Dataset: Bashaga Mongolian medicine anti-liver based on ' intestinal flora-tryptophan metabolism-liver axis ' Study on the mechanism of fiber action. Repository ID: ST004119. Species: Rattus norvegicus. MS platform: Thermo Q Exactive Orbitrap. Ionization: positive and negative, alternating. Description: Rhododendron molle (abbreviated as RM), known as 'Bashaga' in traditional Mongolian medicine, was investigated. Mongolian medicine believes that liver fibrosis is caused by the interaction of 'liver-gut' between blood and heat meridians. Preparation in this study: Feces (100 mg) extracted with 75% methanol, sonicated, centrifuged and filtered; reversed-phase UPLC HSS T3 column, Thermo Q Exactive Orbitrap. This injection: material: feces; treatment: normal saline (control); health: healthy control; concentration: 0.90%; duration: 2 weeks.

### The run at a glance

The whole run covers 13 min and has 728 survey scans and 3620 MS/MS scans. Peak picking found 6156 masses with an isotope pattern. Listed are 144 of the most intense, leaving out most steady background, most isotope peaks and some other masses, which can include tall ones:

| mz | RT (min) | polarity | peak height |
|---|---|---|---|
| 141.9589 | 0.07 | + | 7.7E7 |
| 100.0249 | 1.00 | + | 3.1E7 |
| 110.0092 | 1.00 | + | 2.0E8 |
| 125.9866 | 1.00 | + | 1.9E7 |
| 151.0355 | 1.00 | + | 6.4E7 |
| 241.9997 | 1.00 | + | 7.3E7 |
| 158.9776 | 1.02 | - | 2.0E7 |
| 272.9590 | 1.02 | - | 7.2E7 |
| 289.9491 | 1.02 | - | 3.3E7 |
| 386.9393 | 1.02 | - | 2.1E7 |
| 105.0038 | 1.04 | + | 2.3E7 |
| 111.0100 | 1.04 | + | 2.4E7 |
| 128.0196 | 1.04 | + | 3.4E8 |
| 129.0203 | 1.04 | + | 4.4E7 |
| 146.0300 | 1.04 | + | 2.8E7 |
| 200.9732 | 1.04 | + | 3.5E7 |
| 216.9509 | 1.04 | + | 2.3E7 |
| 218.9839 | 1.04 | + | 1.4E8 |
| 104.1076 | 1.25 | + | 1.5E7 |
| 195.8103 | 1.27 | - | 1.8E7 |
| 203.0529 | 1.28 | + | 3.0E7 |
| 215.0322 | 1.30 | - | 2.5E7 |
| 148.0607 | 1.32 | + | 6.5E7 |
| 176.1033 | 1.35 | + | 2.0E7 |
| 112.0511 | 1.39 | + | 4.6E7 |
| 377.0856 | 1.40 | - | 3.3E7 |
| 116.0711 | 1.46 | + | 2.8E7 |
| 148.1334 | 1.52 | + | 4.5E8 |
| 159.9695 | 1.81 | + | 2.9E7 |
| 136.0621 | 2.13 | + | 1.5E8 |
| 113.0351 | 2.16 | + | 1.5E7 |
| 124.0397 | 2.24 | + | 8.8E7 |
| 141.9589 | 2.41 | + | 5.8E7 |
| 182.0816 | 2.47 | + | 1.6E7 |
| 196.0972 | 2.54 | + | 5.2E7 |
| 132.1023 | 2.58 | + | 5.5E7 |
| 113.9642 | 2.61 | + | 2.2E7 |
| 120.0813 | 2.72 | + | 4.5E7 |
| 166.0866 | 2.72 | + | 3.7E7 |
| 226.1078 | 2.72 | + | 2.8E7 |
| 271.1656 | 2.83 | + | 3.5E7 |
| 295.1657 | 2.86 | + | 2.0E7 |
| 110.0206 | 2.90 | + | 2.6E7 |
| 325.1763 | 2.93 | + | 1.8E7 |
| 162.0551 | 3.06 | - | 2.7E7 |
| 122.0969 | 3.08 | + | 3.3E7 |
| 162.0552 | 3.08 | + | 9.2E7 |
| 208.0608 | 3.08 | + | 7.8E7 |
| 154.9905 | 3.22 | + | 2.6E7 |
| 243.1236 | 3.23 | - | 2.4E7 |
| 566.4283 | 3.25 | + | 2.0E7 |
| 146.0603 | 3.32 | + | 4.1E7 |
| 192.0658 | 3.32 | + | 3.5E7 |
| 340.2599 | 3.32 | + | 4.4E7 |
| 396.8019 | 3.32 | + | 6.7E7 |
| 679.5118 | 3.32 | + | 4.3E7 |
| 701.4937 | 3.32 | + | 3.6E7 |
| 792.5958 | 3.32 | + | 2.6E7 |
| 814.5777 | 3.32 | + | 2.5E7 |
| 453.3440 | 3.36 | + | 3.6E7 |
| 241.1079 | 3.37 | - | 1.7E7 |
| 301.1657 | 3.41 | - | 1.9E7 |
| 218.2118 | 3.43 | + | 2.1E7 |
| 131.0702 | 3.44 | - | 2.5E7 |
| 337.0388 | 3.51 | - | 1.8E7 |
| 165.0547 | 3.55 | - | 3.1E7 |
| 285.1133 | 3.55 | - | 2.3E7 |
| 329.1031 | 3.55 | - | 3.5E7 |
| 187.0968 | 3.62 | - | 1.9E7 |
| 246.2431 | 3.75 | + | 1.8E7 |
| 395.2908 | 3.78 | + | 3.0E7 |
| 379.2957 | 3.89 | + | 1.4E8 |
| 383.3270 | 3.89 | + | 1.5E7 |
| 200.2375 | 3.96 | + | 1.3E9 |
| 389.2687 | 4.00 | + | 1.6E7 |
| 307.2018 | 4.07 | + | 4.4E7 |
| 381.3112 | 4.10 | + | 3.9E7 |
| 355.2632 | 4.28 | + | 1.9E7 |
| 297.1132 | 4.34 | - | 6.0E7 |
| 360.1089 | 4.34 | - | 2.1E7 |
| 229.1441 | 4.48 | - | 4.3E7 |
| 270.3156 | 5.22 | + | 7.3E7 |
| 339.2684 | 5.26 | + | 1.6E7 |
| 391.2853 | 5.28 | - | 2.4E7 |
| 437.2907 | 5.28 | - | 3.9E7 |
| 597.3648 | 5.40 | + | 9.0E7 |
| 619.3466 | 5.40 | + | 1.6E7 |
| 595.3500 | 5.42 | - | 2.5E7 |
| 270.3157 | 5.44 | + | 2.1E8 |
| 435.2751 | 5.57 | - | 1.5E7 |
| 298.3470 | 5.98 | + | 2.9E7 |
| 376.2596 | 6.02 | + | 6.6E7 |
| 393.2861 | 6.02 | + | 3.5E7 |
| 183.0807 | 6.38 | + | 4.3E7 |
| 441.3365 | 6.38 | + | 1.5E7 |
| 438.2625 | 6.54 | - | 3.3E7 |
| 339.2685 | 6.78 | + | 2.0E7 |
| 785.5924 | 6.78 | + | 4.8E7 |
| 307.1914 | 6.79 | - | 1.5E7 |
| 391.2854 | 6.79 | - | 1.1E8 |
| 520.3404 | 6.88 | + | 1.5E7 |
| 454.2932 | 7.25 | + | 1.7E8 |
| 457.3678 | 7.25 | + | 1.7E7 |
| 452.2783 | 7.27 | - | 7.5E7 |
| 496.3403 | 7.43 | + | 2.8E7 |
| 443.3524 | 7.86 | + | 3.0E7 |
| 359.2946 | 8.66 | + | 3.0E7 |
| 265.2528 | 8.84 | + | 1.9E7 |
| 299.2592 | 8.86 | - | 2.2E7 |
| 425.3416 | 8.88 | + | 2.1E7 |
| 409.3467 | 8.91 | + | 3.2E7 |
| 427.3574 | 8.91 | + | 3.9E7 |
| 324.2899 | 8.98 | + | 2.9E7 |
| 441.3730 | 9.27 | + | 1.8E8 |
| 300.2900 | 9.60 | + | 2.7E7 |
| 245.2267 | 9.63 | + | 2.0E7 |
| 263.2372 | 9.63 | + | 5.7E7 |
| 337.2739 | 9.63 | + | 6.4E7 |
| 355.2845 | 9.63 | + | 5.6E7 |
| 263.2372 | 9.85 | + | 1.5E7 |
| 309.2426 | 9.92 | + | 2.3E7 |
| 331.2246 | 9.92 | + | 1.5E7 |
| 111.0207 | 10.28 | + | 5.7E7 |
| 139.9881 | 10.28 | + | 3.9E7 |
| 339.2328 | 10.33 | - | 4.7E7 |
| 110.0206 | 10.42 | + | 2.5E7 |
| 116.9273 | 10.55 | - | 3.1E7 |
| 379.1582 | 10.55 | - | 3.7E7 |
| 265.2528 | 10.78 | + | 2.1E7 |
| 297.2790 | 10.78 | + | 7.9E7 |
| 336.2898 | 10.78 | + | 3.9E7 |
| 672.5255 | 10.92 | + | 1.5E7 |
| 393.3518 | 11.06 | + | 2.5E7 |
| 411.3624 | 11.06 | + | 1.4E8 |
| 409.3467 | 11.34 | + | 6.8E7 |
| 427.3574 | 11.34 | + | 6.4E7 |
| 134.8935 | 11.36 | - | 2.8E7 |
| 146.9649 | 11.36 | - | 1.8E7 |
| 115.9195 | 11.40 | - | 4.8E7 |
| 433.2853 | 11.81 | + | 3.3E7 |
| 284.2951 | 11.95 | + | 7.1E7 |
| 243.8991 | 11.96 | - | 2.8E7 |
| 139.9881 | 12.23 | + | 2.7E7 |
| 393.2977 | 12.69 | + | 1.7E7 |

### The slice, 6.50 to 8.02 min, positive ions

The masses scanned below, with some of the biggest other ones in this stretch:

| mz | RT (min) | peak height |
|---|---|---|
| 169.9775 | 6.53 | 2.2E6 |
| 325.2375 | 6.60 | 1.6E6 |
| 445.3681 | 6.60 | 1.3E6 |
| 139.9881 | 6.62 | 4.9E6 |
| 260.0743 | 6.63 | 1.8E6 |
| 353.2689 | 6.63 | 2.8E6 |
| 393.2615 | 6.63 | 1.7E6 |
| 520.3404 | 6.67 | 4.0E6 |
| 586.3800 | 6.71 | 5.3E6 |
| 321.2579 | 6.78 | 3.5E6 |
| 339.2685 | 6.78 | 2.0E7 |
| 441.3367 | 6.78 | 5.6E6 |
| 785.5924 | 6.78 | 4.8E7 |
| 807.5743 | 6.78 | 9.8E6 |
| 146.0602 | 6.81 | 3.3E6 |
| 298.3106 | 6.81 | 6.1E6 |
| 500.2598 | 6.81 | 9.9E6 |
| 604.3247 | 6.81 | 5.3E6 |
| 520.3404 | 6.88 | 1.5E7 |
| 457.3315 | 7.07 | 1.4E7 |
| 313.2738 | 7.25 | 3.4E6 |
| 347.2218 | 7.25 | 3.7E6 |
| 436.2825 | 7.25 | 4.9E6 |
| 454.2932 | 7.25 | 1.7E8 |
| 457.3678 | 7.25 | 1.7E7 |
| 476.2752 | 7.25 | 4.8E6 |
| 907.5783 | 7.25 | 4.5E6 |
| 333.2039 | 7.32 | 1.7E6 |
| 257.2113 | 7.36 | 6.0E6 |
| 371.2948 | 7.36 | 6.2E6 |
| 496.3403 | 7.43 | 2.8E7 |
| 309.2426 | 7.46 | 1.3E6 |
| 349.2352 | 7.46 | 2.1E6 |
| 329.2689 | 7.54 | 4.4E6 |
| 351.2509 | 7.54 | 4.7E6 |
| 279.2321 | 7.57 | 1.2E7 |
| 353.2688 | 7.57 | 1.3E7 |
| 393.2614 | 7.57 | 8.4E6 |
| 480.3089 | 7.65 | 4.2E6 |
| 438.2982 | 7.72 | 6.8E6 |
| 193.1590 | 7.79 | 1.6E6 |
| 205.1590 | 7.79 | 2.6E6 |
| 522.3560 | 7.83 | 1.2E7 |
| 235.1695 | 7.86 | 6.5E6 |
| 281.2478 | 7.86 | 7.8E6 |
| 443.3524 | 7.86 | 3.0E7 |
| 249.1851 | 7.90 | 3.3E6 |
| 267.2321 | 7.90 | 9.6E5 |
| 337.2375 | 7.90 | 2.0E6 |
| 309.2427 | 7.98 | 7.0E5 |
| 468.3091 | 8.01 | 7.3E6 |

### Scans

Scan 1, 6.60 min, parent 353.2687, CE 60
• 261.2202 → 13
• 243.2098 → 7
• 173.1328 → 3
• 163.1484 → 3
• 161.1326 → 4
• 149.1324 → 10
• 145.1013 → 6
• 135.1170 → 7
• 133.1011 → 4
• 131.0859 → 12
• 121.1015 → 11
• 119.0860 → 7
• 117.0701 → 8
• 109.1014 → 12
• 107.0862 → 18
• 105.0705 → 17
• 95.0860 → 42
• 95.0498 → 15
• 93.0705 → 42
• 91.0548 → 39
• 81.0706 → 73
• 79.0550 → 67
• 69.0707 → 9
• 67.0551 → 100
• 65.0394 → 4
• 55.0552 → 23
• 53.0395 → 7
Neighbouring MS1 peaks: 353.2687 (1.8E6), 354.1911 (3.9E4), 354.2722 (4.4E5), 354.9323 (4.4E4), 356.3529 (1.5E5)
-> Likely the lipid MG 18:3 (C21H36O4, [M+H]+). Confidence 0.77.
Assigned peaks:
53.0395: C4H5+
55.0552: C4H7+
67.0551: C5H7+
69.0707: C5H9+
79.0550: C6H7+
81.0706: C6H9+
91.0548: C7H7+
93.0705: C7H9+
95.0498: C6H7O+
95.0860: C7H11+
105.0705: C8H9+
107.0862: C8H11+
109.1014: C8H13+
117.0701: C9H9+
119.0860: C9H11+
121.1015: C9H13+
131.0859: C10H11+
135.1170: C10H15+
145.1013: C11H13+
149.1324: C11H17+

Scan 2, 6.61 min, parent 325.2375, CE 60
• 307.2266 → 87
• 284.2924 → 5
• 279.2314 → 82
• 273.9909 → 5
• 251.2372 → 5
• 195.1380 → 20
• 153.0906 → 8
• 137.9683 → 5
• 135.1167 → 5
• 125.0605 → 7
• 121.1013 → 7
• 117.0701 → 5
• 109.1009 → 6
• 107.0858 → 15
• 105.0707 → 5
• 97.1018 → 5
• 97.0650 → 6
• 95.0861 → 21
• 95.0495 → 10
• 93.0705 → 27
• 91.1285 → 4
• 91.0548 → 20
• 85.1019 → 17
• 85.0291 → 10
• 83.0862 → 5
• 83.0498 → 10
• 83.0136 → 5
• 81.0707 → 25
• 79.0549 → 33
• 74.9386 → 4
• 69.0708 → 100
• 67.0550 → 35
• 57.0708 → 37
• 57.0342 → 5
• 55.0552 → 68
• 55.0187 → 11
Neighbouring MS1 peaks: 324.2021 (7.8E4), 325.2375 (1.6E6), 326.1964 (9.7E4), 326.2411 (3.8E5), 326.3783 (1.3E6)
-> Ion C19H33O4+, likely [M+H]+ of C19H32O4; structure open. Confidence 0.86.
Assigned peaks:
55.0187: C3H3O+
55.0552: C4H7+
57.0342: C3H5O+
57.0708: C4H9+
67.0550: C5H7+
69.0708: C5H9+
79.0549: C6H7+
81.0707: C6H9+
83.0136: C4H3O2+
83.0498: C5H7O+
83.0862: C6H11+
85.0291: C4H5O2+
85.1019: C6H13+
91.0548: C7H7+
93.0705: C7H9+
95.0495: C6H7O+
95.0861: C7H11+
97.0650: C6H9O+
97.1018: C7H13+
105.0707: C8H9+
107.0858: C8H11+
109.1009: C8H13+
117.0701: C9H9+
121.1013: C9H13+
125.0605: C7H9O2+
135.1167: C10H15+

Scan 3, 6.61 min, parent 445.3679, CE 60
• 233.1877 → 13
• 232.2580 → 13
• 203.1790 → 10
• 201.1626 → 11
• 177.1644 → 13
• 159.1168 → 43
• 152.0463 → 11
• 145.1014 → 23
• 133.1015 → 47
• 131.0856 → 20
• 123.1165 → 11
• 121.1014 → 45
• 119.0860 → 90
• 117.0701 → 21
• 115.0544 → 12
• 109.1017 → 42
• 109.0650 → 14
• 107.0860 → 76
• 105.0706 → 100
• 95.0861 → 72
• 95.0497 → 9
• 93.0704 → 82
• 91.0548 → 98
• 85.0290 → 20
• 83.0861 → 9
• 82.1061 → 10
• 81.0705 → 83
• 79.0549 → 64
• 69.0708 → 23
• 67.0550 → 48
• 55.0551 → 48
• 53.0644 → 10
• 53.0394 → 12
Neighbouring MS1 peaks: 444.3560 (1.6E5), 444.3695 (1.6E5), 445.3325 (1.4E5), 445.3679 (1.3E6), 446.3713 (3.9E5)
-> The ion is C29H49O3+. A better scan would help confirm this. Confidence 0.97.
Assigned peaks:
53.0394: C4H5+
55.0551: C4H7+
67.0550: C5H7+
69.0708: C5H9+
79.0549: C6H7+
81.0705: C6H9+
83.0861: C6H11+
85.0290: C4H5O2+
91.0548: C7H7+
93.0704: C7H9+
95.0497: C6H7O+
95.0861: C7H11+
105.0706: C8H9+
107.0860: C8H11+
109.0650: C7H9O+
109.1017: C8H13+
115.0544: C9H7+
117.0701: C9H9+
119.0860: C9H11+
121.1014: C9H13+
123.1165: C9H15+
131.0856: C10H11+
133.1015: C10H13+
145.1014: C11H13+
159.1168: C12H15+
177.1644: C13H21+

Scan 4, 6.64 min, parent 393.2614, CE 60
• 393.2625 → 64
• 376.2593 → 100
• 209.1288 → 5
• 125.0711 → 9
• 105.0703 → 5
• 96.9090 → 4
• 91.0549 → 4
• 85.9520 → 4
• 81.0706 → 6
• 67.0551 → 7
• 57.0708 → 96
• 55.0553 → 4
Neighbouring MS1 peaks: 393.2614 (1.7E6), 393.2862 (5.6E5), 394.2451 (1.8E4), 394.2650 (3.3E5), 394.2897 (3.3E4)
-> Low-mass fragments fit 105.0703 C8H9+, 81.0706 C6H9+, 67.0551 C5H7+.

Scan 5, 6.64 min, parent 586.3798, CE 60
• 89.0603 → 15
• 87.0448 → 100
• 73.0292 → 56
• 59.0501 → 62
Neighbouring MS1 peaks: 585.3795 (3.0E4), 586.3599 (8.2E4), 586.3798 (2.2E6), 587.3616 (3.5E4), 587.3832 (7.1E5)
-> Ion formula probably C27H56NO12+. This spectrum alone may not be enough to confirm it. Confidence 0.74.
Assigned peaks:
59.0501: C3H7O+
73.0292: C3H5O2+
87.0448: C4H7O2+
89.0603: C4H9O2+

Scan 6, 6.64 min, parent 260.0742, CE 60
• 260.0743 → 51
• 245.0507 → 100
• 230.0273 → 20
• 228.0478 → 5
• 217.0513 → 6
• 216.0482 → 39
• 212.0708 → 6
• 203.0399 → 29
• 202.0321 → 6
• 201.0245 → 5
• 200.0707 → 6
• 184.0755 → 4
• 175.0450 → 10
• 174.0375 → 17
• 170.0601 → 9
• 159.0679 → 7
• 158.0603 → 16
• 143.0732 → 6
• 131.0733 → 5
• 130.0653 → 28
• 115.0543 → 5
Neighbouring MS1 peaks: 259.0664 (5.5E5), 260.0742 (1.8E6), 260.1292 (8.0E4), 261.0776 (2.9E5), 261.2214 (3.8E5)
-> Ion C14H14NO2S+, likely [M+H]+ of C14H13NO2S; structure open. Confidence 0.85.
Assigned peaks:
115.0543: C9H7+
130.0653: C9H8N+
158.0603: C10H8NO+
170.0601: C11H8NO+ (loss of C3H6OS)
174.0375: C10H8NS+ (loss of C4H6O2)
175.0450: C10H9NS+•
200.0707: C12H10NO2+ (loss of C2H4S)
212.0708: C13H10NO2+ (loss of CH4S)
216.0482: C12H10NOS+ (loss of C2H4O)
230.0273: C12H8NO2S+ (loss of C2H6)
260.0743: C14H14NO2S+ (precursor)

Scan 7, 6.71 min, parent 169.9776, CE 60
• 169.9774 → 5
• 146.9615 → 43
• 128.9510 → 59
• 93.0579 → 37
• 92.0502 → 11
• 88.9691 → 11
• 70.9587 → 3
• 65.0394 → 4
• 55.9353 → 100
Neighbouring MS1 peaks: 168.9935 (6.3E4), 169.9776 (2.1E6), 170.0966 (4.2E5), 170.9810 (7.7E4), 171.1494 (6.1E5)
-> Likely inorganic or metal-containing ion. Confidence 0.80.

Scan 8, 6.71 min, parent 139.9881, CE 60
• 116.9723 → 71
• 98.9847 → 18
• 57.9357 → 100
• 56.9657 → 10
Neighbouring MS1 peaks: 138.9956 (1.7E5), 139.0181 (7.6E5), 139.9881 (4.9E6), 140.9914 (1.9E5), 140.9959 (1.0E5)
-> Likely inorganic or metal-containing ion. Confidence 0.80.

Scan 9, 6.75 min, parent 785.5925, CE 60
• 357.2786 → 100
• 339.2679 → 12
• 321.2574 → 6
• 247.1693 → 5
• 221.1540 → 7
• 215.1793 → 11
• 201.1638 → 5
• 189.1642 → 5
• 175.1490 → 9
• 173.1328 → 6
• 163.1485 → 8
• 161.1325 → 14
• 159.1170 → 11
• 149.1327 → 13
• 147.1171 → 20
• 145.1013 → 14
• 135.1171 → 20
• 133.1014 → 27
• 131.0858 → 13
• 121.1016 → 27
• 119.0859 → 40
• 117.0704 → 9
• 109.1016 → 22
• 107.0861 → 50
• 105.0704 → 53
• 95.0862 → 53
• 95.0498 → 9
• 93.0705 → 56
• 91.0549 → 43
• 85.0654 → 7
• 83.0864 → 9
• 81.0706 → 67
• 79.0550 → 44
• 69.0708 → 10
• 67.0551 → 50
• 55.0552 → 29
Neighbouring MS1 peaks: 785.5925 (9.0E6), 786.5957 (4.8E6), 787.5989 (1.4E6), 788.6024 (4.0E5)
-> The ion is C48H81O8+. Confidence 1.00. Likely class: Steroids and steroid derivatives.
Assigned peaks:
55.0552: C4H7+
67.0551: C5H7+
69.0708: C5H9+
79.0550: C6H7+
81.0706: C6H9+
83.0864: C6H11+
85.0654: C5H9O+
91.0549: C7H7+
93.0705: C7H9+
95.0498: C6H7O+
95.0862: C7H11+
105.0704: C8H9+
107.0861: C8H11+
109.1016: C8H13+
117.0704: C9H9+
119.0859: C9H11+
121.1016: C9H13+
131.0858: C10H11+
133.1014: C10H13+
135.1171: C10H15+
145.1013: C11H13+
147.1171: C11H15+
149.1327: C11H17+
159.1170: C12H15+
161.1325: C12H17+
163.1485: C12H19+
173.1328: C13H17+
175.1490: C13H19+
189.1642: C14H21+
221.1540: C14H21O2+

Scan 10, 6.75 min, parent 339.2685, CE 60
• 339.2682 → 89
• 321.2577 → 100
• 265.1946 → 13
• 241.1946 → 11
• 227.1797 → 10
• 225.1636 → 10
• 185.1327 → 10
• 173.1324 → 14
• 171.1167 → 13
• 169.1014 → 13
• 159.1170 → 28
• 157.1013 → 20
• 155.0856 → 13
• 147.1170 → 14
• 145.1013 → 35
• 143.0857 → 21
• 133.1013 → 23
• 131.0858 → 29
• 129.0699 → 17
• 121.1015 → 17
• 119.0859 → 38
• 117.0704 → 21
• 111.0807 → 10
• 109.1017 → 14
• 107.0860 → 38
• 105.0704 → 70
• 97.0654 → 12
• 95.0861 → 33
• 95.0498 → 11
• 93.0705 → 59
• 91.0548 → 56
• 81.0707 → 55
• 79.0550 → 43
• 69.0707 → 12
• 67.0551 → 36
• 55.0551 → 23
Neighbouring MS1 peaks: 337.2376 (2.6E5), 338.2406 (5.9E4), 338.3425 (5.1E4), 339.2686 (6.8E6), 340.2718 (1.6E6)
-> The ion is C24H35O+. Confidence 0.97.
Assigned peaks:
55.0551: C4H7+
67.0551: C5H7+
69.0707: C5H9+
79.0550: C6H7+
81.0707: C6H9+
91.0548: C7H7+
93.0705: C7H9+
95.0498: C6H7O+
95.0861: C7H11+
97.0654: C6H9O+
105.0704: C8H9+
107.0860: C8H11+
109.1017: C8H13+
111.0807: C7H11O+
117.0704: C9H9+
119.0859: C9H11+
121.1015: C9H13+
129.0699: C10H9+
131.0858: C10H11+
133.1013: C10H13+
143.0857: C11H11+
145.1013: C11H13+
147.1170: C11H15+
155.0856: C12H11+
157.1013: C12H13+
159.1170: C12H15+
169.1014: C13H13+
185.1327: C14H17+
227.1797: C17H23+
339.2682: C24H35O+ (precursor)

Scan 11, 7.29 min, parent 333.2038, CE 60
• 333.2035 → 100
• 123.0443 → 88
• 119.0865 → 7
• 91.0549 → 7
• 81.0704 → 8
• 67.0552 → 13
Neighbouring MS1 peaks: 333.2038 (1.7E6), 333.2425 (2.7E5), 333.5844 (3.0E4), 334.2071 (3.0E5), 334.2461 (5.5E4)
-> Candidate ion formulas, none certain: C18H30NaO4+, score 0.72. Top candidate: [M+Na]+ of C18H30O4. Assuming C18H30NaO4+: fragment formulas: 123.0443 C7H7O2+, 119.0865 C9H11+, 91.0549 C7H7+, 81.0704 C6H9+, 67.0552 C5H7+.

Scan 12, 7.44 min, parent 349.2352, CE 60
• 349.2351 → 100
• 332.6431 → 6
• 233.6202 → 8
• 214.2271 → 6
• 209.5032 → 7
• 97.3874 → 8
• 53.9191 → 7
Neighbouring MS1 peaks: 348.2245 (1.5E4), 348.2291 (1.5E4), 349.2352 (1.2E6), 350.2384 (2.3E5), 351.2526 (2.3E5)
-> Ion formula probably C19H34NaO4+. This ion alone may not settle the call.

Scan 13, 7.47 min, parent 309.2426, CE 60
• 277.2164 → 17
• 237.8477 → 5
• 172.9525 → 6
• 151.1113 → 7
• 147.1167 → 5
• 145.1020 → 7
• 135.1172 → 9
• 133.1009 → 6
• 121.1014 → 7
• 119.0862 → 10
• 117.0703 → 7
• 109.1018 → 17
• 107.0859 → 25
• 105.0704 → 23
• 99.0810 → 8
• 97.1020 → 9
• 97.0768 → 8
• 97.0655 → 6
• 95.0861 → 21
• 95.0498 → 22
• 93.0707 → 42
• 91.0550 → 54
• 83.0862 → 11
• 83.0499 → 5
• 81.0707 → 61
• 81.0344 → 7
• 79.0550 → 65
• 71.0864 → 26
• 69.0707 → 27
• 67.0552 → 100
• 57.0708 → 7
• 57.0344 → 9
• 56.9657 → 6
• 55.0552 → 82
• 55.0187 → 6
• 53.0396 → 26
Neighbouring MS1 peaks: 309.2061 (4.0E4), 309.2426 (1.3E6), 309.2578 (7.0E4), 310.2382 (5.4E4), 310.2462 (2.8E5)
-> Tentatively the lipid MG 16:2 (C19H34O4, [M+H-H2O]+). Confidence 0.56.
Assigned peaks:
53.0396: C4H5+
55.0187: C3H3O+
55.0552: C4H7+
57.0344: C3H5O+
57.0708: C4H9+
67.0552: C5H7+
69.0707: C5H9+
71.0864: C5H11+
79.0550: C6H7+
81.0344: C5H5O+
81.0707: C6H9+
83.0499: C5H7O+
83.0862: C6H11+
91.0550: C7H7+
93.0707: C7H9+
95.0498: C6H7O+
95.0861: C7H11+
97.0655: C6H9O+
97.1020: C7H13+
99.0810: C6H11O+
105.0704: C8H9+
107.0859: C8H11+
109.1018: C8H13+
117.0703: C9H9+
119.0862: C9H11+
121.1014: C9H13+
133.1009: C10H13+
135.1172: C10H15+
145.1020: C11H13+
147.1167: C11H15+

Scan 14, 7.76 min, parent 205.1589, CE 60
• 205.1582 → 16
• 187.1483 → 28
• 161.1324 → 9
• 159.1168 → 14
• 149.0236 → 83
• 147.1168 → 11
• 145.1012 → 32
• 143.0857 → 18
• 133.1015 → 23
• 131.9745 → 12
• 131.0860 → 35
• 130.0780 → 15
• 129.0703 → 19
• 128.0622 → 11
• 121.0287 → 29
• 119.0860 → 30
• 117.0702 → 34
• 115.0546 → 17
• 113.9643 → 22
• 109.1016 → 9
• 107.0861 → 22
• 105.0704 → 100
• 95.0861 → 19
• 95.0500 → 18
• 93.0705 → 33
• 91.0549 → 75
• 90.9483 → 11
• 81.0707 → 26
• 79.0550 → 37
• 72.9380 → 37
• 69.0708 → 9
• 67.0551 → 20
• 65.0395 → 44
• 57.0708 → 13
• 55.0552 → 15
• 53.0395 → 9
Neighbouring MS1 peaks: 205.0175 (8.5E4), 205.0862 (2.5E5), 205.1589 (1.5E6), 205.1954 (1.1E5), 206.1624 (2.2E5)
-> The ion is C14H21O+. Confidence 1.00.
Assigned peaks:
53.0395: C4H5+
55.0552: C4H7+
57.0708: C4H9+
65.0395: C5H5+
67.0551: C5H7+
69.0708: C5H9+
79.0550: C6H7+
81.0707: C6H9+
91.0549: C7H7+
93.0705: C7H9+
95.0500: C6H7O+
95.0861: C7H11+
105.0704: C8H9+
107.0861: C8H11+ (loss of C6H10O)
109.1016: C8H13+ (loss of C6H8O)
117.0702: C9H9+ (loss of C5H12O)
119.0860: C9H11+ (loss of C5H10O)
130.0780: C10H10+•
131.0860: C10H11+ (loss of C4H10O)
133.1015: C10H13+ (loss of C4H8O)
143.0857: C11H11+
145.1012: C11H13+ (loss of C3H8O)
147.1168: C11H15+ (loss of C3H6O)
159.1168: C12H15+ (loss of C2H6O)
161.1324: C12H17+ (loss of C2H4O)
187.1483: C14H19+ (loss of H2O)
205.1582: C14H21O+ (precursor)

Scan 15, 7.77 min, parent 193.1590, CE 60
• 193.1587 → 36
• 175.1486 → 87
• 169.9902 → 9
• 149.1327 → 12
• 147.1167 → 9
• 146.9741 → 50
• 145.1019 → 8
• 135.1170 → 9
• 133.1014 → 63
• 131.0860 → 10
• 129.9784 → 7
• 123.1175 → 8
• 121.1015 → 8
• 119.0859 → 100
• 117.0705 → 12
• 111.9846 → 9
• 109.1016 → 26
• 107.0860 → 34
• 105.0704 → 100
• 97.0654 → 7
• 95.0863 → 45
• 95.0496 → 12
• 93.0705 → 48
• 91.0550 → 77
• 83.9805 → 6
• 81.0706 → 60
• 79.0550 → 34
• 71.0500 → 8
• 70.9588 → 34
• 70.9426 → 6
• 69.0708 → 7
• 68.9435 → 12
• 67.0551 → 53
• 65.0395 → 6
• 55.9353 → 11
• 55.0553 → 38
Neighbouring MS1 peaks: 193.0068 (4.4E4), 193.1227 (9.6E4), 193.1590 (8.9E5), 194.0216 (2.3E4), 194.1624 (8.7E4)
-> The ion is C13H21O+. Confidence 0.99.
Assigned peaks:
55.0553: C4H7+
65.0395: C5H5+
67.0551: C5H7+
69.0708: C5H9+
71.0500: C4H7O+
79.0550: C6H7+
81.0706: C6H9+
91.0550: C7H7+
93.0705: C7H9+
95.0496: C6H7O+ (loss of C7H14)
95.0863: C7H11+ (loss of C6H10O)
97.0654: C6H9O+ (loss of C7H12)
105.0704: C8H9+ (loss of C5H12O)
107.0860: C8H11+ (loss of C5H10O)
109.1016: C8H13+ (loss of C5H8O)
119.0859: C9H11+ (loss of C4H10O)
121.1015: C9H13+ (loss of C4H8O)
123.1175: C9H15+ (loss of C4H6O)
131.0860: C10H11+
133.1014: C10H13+ (loss of C3H8O)
135.1170: C10H15+ (loss of C3H6O)
145.1019: C11H13+
147.1167: C11H15+ (loss of C2H6O)
149.1327: C11H17+ (loss of C2H4O)
175.1486: C13H19+ (loss of H2O)
193.1587: C13H21O+ (precursor)

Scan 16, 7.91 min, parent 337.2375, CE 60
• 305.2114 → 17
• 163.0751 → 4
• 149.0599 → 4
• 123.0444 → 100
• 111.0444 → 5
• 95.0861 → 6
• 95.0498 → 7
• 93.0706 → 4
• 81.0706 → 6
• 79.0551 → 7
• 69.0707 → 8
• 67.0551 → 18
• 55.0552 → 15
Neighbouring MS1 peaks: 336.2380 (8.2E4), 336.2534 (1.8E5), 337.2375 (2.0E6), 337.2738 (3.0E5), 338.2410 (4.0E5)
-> The ion is C20H33O4+. Confidence 1.00.
Assigned peaks:
55.0552: C4H7+
67.0551: C5H7+
69.0707: C5H9+
79.0551: C6H7+
81.0706: C6H9+
95.0498: C6H7O+
95.0861: C7H11+
111.0444: C6H7O2+
123.0444: C7H7O2+

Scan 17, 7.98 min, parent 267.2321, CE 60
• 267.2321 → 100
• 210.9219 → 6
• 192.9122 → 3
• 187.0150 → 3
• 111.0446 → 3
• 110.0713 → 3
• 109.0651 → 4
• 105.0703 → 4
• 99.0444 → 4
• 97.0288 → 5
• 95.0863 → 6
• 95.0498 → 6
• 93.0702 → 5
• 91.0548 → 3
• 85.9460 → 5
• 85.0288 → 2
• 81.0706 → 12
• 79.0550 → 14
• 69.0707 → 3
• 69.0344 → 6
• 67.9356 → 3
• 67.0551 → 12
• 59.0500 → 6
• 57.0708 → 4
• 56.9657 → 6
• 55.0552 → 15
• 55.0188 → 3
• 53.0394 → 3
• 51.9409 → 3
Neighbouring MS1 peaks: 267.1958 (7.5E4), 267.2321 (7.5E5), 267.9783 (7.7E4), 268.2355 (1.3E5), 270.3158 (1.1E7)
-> Ion formula probably C17H31O2+. This spectrum alone may not be enough to confirm it. Confidence 0.61.
Assigned peaks:
53.0394: C4H5+
55.0188: C3H3O+
55.0552: C4H7+
57.0708: C4H9+
59.0500: C3H7O+
67.0551: C5H7+
69.0344: C4H5O+
69.0707: C5H9+
79.0550: C6H7+
81.0706: C6H9+
85.0288: C4H5O2+
91.0548: C7H7+
93.0702: C7H9+
95.0498: C6H7O+
95.0863: C7H11+
97.0288: C5H5O2+
99.0444: C5H7O2+
105.0703: C8H9+
109.0651: C7H9O+
111.0446: C6H7O2+
267.2321: C17H31O2+ (precursor)

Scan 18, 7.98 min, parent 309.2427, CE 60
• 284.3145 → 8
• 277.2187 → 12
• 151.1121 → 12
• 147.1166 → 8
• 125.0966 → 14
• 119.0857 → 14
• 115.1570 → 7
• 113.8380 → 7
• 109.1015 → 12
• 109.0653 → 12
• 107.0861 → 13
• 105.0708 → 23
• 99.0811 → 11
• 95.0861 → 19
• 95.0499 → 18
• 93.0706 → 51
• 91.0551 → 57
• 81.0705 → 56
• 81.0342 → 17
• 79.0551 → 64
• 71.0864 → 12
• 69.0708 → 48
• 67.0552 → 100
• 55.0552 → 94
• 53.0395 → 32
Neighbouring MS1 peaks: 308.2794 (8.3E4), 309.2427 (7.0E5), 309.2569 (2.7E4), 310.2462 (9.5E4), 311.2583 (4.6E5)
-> Ion C19H33O3+, likely [M+H]+ of C19H32O3; structure open. Confidence 0.98.
Assigned peaks:
53.0395: C4H5+
55.0552: C4H7+
67.0552: C5H7+
69.0708: C5H9+
71.0864: C5H11+
79.0551: C6H7+
81.0342: C5H5O+
81.0705: C6H9+
91.0551: C7H7+
93.0706: C7H9+
95.0499: C6H7O+
95.0861: C7H11+
99.0811: C6H11O+
105.0708: C8H9+
107.0861: C8H11+
109.0653: C7H9O+
109.1015: C8H13+
119.0857: C9H11+
125.0966: C8H13O+
151.1121: C10H15O+
277.2187: C18H29O2+ (loss of CH4O)

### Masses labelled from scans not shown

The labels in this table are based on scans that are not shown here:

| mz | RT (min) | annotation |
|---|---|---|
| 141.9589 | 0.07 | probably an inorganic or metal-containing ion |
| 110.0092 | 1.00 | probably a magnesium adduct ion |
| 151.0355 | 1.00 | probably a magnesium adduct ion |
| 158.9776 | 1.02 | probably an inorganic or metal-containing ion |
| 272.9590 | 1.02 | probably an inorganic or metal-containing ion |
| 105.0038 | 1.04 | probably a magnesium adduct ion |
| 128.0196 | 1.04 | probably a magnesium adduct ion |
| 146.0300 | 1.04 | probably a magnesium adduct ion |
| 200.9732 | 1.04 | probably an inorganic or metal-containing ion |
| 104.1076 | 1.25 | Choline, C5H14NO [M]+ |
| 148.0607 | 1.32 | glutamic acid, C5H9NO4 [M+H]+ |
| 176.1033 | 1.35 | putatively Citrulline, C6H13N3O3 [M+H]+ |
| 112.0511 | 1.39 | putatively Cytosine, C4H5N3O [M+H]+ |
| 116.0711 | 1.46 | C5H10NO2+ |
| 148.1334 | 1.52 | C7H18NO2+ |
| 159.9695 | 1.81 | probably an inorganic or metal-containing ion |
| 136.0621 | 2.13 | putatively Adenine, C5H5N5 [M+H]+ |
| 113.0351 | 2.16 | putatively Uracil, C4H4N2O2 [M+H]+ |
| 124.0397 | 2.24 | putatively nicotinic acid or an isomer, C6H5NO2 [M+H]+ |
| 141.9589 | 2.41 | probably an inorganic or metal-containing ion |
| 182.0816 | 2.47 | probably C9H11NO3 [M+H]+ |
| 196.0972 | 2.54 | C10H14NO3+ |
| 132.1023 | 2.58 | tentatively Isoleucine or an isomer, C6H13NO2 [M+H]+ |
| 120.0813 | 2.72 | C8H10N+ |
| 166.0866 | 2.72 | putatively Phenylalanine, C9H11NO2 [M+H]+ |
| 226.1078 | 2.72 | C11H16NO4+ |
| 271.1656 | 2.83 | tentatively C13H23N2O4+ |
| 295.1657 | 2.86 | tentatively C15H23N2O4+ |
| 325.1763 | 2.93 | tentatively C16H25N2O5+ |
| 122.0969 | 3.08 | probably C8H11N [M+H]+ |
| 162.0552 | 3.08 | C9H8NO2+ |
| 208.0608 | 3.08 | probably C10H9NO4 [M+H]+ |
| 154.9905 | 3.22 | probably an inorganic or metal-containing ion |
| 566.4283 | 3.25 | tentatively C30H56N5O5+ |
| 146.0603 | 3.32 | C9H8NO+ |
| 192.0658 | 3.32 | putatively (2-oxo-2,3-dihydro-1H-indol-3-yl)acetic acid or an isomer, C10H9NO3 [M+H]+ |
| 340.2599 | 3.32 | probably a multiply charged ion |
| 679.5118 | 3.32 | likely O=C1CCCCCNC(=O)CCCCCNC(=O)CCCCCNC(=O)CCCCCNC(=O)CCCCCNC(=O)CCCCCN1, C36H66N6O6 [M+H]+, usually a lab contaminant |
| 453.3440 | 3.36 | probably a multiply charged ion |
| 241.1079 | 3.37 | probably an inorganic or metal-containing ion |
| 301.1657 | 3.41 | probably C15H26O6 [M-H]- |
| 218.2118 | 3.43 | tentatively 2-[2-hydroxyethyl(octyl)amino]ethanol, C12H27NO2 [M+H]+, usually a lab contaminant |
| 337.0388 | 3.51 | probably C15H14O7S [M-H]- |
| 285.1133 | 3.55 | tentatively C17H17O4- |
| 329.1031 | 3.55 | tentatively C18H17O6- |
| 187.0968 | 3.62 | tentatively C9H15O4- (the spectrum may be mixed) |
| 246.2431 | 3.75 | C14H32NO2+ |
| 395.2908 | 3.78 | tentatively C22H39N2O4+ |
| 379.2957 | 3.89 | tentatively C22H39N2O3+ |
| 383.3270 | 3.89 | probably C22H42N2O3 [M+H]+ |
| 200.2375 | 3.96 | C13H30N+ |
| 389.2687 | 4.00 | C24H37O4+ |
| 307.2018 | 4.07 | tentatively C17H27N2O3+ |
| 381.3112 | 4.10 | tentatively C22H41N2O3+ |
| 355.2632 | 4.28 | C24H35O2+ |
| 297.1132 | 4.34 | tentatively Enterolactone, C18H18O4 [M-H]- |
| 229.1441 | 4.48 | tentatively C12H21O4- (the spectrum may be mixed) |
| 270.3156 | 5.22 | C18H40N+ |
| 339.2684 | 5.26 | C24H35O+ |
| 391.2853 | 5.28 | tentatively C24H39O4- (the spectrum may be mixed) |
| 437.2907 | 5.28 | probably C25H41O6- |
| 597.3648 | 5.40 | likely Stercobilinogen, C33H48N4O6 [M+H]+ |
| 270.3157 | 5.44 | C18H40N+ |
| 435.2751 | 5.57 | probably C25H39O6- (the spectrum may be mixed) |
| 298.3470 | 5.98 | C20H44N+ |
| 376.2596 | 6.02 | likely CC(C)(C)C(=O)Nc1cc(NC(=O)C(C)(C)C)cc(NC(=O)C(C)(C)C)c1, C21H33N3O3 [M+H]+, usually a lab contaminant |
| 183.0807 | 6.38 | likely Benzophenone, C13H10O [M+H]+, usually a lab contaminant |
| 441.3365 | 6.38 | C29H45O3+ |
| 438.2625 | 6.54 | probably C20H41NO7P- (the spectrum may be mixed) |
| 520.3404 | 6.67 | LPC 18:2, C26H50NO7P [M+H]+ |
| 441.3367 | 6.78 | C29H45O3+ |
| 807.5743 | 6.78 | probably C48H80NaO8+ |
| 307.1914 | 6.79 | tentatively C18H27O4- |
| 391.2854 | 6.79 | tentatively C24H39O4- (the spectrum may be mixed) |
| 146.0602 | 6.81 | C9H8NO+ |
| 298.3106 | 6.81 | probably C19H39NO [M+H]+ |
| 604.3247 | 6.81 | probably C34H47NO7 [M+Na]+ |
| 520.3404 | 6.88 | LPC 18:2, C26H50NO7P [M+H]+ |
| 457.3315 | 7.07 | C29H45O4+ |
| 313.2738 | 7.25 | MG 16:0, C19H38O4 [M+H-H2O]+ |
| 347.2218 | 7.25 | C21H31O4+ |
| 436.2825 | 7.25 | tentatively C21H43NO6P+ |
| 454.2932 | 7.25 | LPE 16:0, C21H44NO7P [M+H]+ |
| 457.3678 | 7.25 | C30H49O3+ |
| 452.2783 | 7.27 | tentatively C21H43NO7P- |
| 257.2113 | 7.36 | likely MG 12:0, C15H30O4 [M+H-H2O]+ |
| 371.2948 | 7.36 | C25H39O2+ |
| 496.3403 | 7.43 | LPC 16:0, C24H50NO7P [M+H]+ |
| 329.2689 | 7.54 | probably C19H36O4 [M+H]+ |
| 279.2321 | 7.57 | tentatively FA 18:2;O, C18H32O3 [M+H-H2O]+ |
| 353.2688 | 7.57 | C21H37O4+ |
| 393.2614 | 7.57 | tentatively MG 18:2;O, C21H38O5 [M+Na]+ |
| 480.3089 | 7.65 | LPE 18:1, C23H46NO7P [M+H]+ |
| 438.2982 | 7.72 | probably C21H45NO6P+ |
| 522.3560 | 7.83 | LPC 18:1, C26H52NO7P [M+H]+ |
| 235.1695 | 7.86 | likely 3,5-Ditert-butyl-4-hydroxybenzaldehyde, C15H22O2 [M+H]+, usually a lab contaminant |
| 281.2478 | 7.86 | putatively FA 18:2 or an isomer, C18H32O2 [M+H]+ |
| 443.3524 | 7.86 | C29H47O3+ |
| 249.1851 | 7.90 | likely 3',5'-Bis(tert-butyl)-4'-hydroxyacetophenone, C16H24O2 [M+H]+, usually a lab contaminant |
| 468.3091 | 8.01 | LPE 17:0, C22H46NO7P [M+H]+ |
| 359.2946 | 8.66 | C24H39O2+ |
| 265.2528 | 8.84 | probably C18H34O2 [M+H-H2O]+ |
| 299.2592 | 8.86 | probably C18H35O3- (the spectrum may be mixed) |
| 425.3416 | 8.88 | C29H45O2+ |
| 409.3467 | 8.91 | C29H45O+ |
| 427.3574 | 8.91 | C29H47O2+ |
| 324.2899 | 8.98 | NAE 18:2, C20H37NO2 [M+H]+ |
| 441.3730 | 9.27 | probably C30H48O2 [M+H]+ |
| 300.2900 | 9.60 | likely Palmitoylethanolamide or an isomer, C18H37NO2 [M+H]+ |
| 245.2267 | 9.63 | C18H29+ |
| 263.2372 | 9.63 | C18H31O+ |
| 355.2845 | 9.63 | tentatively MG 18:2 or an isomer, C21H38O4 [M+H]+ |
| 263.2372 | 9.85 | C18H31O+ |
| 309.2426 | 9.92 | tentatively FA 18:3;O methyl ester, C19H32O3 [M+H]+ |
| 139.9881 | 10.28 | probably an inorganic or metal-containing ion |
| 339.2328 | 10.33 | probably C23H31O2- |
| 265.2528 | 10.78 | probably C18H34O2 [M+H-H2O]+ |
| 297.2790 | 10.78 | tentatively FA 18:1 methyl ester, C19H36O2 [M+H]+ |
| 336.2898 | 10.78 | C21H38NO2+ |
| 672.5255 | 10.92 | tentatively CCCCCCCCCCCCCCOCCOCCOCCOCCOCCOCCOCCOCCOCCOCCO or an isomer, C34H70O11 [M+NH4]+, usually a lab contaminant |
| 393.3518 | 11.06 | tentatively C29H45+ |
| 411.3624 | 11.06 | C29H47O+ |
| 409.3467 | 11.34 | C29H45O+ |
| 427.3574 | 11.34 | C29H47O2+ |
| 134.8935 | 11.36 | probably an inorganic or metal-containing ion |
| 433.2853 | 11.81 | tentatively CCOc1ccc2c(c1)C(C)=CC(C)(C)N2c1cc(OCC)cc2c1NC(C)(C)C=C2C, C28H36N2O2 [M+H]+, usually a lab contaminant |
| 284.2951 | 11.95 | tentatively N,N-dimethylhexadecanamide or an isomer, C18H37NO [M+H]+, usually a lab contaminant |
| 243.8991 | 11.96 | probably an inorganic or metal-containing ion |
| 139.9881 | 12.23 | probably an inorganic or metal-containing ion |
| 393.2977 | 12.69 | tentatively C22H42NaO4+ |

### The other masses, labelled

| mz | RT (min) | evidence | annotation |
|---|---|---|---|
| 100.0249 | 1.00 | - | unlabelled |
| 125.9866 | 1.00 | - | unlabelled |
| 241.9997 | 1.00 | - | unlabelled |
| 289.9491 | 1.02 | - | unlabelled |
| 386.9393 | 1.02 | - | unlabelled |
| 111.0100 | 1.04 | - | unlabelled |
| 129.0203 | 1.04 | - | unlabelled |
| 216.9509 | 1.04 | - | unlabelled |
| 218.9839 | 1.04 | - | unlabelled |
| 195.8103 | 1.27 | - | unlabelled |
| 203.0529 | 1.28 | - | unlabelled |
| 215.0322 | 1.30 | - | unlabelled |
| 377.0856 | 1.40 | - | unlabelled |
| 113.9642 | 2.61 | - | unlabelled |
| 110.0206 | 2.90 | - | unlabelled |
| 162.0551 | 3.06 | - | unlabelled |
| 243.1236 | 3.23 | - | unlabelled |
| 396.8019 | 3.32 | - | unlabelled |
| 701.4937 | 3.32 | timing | probably [M+Na]+ of the molecule that gives 679.5118 (C36H66N6O6), usually a lab contaminant |
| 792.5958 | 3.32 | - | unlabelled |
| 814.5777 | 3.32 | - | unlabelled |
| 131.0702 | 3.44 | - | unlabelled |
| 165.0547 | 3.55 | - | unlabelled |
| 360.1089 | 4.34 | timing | probably [M+NO3]- of the molecule that gives 297.1132 (tentatively Enterolactone) |
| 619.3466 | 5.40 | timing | probably [M+Na]+ of the molecule that gives 597.3648 (likely Stercobilinogen) |
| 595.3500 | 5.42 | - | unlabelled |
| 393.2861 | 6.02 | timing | probably [M+NH4]+ of the molecule that gives 376.2596 (C21H33N3O3), usually a lab contaminant |
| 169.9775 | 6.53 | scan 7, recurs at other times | probably an inorganic or metal-containing ion (perhaps background, or a peak's tail) |
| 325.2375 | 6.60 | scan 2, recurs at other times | probably C19H32O4 [M+H]+ (perhaps background, or a peak's tail) |
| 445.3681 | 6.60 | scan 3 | probably C29H49O3+ |
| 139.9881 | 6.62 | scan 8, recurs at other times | probably an inorganic or metal-containing ion (perhaps background, or a peak's tail) |
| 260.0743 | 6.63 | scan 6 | probably C14H13NO2S [M+H]+ |
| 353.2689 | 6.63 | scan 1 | likely MG 18:3, C21H36O4 [M+H]+ |
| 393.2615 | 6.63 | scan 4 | unlabelled |
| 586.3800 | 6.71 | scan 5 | tentatively C27H56NO12+ |
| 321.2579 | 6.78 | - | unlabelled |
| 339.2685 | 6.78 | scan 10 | C24H35O+ |
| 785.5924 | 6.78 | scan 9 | C48H81O8+ |
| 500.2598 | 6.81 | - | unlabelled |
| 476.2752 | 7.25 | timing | probably [M+Na]+ of the molecule that gives 454.2932 (LPE 16:0) |
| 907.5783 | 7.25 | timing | probably [2M+H]+ of the molecule that gives 454.2932 (LPE 16:0) |
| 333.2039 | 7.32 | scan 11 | unlabelled |
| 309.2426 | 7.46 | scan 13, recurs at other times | tentatively MG 16:2, C19H34O4 [M+H-H2O]+ (perhaps background, or a peak's tail) |
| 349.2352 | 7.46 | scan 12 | tentatively C19H34NaO4+ |
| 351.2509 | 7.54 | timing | probably [M+Na]+ of the molecule that gives 329.2689 (C19H36O4) |
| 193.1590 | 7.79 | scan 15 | C13H21O+ |
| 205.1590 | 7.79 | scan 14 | C14H21O+ |
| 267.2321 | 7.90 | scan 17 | tentatively C17H31O2+ |
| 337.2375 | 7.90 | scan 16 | C20H33O4+ |
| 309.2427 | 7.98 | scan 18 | probably C19H32O3 [M+H]+ |
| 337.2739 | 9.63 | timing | probably [M+H-H2O]+ of the molecule that gives 355.2845 (tentatively MG 18:2 or an isomer) |
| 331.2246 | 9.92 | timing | probably [M+Na]+ of the molecule that gives 309.2426 (tentatively FA 18:3;O methyl ester) |
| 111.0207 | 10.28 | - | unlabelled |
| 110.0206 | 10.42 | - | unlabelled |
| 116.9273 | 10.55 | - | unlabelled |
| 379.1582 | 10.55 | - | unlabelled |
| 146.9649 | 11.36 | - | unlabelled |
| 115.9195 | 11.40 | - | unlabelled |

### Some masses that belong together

- At 3.32 min, 2 masses probably come from one molecule, likely O=C1CCCCCNC(=O)CCCCCNC(=O)CCCCCNC(=O)CCCCCNC(=O)CCCCCNC(=O)CCCCCN1 (C36H66N6O6), usually a lab contaminant: 679.5118 [M+H]+ and 701.4937 [M+Na]+.
- At 4.34 min, 2 masses probably come from one molecule, tentatively Enterolactone (C18H18O4): 297.1132 [M-H]- and 360.1089 [M+NO3]-.
- At 5.40 min, 2 masses probably come from one molecule, likely Stercobilinogen (C33H48N4O6): 597.3648 [M+H]+ and 619.3466 [M+Na]+.
- At 6.02 min, 2 masses probably come from one molecule, likely CC(C)(C)C(=O)Nc1cc(NC(=O)C(C)(C)C)cc(NC(=O)C(C)(C)C)c1 (C21H33N3O3), usually a lab contaminant: 376.2596 [M+H]+ and 393.2861 [M+NH4]+.
- At 7.25 min, 3 masses probably come from one molecule, LPE 16:0 (C21H44NO7P): 454.2932 [M+H]+, 476.2752 [M+Na]+ and 907.5783 [2M+H]+.
- At 7.54 min, 2 masses probably come from one molecule, C19H36O4: 329.2689 [M+H]+ and 351.2509 [M+Na]+.
- At 9.63 min, 2 masses probably come from one molecule, tentatively MG 18:2 or an isomer (C21H38O4): 355.2845 [M+H]+ and 337.2739 [M+H-H2O]+.
- At 9.92 min, 2 masses probably come from one molecule, tentatively FA 18:3;O methyl ester (C19H32O3): 309.2426 [M+H]+ and 331.2246 [M+Na]+.